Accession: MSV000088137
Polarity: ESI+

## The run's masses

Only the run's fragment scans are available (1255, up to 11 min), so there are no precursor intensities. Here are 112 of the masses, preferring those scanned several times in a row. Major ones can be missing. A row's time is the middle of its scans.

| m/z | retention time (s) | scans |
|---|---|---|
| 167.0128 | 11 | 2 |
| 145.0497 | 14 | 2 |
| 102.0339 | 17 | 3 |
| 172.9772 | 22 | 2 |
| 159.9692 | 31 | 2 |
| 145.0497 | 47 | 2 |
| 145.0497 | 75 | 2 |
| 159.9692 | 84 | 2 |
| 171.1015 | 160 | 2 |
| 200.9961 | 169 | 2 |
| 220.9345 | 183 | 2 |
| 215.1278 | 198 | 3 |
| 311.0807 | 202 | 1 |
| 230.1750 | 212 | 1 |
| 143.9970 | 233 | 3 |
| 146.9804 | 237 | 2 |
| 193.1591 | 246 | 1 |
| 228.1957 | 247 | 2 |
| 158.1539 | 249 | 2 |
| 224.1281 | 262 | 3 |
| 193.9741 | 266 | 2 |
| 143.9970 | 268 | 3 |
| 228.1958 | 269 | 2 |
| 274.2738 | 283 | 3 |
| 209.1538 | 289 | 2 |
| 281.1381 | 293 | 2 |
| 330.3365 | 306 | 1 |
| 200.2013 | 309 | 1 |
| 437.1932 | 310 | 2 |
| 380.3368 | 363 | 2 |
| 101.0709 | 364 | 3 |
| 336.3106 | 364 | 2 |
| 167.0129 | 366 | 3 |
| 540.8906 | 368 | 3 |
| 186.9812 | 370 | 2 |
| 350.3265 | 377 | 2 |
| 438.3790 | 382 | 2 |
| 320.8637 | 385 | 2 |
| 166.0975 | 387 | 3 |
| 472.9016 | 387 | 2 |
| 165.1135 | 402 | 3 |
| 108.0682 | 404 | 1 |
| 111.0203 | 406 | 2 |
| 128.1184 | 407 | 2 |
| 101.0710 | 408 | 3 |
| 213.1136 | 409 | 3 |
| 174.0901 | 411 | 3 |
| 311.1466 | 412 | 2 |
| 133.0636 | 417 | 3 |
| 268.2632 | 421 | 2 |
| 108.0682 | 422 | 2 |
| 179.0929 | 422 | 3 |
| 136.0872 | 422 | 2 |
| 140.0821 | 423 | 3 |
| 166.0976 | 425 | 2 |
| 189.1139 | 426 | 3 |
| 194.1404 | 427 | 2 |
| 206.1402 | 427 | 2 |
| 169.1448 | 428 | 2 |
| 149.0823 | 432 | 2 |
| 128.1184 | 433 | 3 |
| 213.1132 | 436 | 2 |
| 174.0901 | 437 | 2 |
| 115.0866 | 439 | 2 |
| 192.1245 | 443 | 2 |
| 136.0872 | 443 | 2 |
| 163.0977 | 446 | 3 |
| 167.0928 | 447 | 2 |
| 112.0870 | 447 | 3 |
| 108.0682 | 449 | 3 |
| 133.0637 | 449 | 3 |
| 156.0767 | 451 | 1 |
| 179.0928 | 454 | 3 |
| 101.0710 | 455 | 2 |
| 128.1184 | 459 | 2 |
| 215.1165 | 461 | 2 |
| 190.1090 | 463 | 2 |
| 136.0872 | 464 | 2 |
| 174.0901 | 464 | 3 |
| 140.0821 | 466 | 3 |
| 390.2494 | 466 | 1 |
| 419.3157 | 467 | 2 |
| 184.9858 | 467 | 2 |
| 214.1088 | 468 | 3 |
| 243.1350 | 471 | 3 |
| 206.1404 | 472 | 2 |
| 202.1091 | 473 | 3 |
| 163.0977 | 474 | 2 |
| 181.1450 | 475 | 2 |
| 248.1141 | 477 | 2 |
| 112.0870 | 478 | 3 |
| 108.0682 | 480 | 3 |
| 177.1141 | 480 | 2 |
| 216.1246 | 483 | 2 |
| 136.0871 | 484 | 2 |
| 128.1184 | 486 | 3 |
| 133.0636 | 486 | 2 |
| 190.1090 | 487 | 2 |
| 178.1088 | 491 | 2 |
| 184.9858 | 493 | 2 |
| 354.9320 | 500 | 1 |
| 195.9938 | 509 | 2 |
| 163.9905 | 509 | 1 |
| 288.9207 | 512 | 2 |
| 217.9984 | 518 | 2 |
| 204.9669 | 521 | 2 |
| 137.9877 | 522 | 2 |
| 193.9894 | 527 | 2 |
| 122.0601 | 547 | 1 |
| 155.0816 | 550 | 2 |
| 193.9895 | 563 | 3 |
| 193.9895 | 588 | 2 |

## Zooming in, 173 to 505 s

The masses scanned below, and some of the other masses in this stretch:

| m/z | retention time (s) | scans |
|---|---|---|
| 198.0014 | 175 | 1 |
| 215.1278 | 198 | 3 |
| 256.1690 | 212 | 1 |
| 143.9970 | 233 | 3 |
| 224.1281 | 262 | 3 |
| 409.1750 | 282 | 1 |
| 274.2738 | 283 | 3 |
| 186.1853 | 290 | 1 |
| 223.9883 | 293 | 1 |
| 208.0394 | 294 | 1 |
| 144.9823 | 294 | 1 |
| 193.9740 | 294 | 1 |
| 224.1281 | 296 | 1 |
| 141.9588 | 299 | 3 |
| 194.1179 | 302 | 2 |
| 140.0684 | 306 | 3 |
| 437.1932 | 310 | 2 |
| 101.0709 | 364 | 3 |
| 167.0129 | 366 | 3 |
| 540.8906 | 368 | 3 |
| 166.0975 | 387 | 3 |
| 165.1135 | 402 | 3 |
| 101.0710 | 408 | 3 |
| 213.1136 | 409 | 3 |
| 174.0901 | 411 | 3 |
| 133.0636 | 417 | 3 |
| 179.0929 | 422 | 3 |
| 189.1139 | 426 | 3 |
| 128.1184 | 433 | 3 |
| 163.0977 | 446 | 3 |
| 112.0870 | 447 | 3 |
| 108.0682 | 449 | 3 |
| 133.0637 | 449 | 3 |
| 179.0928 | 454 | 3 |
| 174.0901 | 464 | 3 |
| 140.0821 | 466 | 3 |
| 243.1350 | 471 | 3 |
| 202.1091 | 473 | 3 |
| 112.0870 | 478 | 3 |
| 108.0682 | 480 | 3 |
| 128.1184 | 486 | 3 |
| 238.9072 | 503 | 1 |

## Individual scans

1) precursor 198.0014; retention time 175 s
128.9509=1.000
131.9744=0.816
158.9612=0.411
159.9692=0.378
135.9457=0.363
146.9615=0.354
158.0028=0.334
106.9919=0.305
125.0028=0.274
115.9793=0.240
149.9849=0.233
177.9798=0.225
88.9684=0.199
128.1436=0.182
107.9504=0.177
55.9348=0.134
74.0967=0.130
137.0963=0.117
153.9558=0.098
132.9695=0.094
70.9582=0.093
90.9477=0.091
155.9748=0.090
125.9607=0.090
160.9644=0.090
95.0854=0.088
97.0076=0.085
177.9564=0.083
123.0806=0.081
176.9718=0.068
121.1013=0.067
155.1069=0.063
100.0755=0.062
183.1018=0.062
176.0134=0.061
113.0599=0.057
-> Likely inorganic or metal-containing ion.

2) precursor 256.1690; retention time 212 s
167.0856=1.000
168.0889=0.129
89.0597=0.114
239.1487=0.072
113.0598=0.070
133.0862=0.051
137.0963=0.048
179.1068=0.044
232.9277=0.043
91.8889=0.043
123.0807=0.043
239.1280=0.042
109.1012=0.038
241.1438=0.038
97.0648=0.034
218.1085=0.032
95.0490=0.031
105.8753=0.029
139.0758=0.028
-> Ion formula probably C17H22NO+. This scan alone may not settle the call.
Assigned peaks: 123.0807 = C8H11O+; 137.0963 = C9H13O+; 167.0856 = C13H11+

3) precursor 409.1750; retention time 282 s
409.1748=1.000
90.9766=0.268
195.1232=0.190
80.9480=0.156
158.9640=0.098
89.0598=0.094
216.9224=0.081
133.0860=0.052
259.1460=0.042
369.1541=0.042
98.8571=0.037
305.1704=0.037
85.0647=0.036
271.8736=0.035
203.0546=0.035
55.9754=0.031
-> Fragments with one fitting formula: 133.0860 C6H13O3+, 89.0598 C4H9O2+, 85.0647 C5H9O+. No formula scored well. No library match.

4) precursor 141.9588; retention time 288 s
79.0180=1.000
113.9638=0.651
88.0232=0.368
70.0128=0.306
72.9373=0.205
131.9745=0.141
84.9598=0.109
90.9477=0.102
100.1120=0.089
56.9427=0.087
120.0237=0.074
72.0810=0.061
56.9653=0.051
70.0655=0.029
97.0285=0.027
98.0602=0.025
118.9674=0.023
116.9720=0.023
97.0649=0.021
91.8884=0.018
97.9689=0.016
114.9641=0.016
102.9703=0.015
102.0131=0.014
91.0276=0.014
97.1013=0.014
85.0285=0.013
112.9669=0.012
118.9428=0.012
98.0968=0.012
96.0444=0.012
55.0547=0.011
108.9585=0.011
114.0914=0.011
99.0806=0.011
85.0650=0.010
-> Likely inorganic or metal-containing ion.

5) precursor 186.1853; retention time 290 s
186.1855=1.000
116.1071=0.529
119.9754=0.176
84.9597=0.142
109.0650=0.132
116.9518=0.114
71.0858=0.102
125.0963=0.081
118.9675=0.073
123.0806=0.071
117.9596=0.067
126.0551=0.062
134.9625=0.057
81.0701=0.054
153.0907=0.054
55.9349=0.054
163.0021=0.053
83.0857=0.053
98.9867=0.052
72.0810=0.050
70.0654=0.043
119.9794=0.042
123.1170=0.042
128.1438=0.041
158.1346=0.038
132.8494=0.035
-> Ion C11H24NO+, likely [M+H]+ of C11H23NO; structure open.

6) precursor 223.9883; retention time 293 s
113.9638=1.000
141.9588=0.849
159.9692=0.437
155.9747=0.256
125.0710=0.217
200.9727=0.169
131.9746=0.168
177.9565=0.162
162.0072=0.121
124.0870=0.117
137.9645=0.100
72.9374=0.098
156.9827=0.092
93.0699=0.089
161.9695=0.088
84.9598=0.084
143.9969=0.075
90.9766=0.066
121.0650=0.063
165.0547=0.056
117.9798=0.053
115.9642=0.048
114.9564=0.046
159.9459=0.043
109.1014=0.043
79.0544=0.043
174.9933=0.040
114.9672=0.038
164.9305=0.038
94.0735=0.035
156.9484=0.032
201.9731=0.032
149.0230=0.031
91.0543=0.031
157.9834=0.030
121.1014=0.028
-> Likely inorganic or metal-containing ion.

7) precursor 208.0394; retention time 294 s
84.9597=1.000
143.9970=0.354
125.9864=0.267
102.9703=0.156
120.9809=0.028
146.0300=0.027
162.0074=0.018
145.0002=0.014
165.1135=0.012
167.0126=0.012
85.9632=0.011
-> Reads as calcium adduct ion (CaC7H10N3O2+).

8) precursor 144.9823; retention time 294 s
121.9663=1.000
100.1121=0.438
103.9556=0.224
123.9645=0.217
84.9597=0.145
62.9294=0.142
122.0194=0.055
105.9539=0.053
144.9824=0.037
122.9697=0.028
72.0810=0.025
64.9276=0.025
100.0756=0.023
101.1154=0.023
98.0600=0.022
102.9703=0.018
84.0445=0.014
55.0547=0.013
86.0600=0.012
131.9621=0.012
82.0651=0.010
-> Likely inorganic or metal-containing ion.

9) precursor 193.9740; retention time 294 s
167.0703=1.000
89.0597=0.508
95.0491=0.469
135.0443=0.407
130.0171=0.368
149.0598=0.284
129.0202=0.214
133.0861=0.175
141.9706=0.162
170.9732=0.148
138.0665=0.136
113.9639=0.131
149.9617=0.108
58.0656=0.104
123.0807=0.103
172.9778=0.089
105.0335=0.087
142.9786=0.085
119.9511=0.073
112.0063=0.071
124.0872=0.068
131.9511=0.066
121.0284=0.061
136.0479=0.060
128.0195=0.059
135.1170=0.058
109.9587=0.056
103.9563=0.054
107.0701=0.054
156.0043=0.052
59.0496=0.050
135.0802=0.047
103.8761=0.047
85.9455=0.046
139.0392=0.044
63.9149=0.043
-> No formula scored well. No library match.

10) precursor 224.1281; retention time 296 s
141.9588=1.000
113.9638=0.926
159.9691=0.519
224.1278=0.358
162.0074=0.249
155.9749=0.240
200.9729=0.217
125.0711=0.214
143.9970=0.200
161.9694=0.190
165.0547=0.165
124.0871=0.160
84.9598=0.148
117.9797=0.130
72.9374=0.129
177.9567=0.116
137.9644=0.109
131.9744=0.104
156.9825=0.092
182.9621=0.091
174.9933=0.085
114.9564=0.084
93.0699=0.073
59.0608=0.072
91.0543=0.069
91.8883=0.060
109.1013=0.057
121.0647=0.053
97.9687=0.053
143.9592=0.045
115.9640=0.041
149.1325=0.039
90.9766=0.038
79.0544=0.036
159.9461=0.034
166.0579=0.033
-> Ion formula probably C12H18NO3+. This spectrum alone may not be enough to confirm it. Some main peaks are unassigned, so the spectrum may be mixed.

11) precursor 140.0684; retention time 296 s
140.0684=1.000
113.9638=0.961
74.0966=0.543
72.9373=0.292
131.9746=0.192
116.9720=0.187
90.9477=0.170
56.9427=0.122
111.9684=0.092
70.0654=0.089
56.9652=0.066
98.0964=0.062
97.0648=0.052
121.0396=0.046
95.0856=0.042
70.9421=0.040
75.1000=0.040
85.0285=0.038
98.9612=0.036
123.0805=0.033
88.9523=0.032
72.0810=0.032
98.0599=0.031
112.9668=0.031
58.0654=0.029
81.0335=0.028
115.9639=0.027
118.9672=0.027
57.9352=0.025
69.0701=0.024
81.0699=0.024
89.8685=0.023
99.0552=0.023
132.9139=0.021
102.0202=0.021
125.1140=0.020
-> Ion formula probably C5H11NNaO2+. This spectrum alone may not be enough to confirm it. Some main peaks are unassigned, so the spectrum may be mixed.

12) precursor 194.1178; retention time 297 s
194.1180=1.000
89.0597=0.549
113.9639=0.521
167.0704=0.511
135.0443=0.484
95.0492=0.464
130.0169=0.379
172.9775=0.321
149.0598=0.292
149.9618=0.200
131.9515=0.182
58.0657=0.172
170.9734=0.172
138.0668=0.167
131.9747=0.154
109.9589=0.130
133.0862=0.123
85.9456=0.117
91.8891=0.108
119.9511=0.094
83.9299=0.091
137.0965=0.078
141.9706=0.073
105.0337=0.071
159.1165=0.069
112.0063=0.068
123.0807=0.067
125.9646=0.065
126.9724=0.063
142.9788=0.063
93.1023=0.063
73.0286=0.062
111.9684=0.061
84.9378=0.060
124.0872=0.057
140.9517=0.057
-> Ion C11H16NO2+, likely [M+H]+ of C11H15NO2; structure open.

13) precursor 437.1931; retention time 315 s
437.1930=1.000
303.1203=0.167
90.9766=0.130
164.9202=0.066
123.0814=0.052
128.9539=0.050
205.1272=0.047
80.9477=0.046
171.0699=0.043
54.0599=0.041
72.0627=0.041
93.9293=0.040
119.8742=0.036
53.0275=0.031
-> Ion formula probably C24H30NaO6+.

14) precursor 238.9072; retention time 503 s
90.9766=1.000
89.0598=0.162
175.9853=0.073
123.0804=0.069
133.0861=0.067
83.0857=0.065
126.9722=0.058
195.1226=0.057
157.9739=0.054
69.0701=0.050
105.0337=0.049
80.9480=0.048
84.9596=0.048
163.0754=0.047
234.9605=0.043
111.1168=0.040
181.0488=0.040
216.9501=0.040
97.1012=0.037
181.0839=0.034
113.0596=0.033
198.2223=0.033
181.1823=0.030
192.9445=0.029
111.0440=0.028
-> Likely inorganic or metal-containing ion. This scan alone may not settle the call.

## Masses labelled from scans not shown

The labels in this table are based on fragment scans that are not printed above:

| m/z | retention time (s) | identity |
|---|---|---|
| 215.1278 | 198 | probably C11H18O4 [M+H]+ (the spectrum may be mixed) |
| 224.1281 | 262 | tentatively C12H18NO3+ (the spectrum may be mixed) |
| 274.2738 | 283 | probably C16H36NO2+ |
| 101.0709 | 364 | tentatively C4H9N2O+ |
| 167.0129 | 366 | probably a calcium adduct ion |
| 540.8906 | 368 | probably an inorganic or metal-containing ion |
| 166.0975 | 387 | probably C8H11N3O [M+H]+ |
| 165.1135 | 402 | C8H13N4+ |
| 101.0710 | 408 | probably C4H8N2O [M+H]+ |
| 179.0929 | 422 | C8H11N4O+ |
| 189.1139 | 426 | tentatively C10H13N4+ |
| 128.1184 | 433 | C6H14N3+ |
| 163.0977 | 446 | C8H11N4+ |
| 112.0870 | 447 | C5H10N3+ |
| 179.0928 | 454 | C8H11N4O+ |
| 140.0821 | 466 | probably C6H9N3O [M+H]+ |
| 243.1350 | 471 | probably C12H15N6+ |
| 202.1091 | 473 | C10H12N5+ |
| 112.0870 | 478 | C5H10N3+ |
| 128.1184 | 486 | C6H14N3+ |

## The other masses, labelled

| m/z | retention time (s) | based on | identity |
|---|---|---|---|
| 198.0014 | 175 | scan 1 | probably an inorganic or metal-containing ion |
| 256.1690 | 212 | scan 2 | tentatively C17H22NO+ |
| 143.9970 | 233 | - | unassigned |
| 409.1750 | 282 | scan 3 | unassigned |
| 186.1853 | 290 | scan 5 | probably C11H23NO [M+H]+ |
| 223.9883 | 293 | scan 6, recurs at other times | probably an inorganic or metal-containing ion (perhaps background, or a peak's tail) |
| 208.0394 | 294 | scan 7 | probably a calcium adduct ion |
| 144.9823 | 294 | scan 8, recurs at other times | probably an inorganic or metal-containing ion (perhaps background, or a peak's tail) |
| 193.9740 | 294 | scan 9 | unassigned |
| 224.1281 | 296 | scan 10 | tentatively C12H18NO3+ (the spectrum may be mixed) |
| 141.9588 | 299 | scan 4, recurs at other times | probably an inorganic or metal-containing ion (perhaps background, or a peak's tail) |
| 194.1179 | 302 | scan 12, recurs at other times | probably C11H15NO2 [M+H]+ (perhaps background, or a peak's tail) |
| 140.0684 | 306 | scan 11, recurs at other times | tentatively C5H11NNaO2+ (the spectrum may be mixed) (perhaps background, or a peak's tail) |
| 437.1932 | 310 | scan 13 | tentatively C24H30NaO6+ |
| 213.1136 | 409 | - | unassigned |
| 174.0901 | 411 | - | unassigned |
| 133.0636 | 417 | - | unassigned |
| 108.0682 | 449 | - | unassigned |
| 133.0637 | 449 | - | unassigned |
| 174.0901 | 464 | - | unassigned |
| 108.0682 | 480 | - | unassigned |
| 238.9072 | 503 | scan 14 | probably an inorganic or metal-containing ion |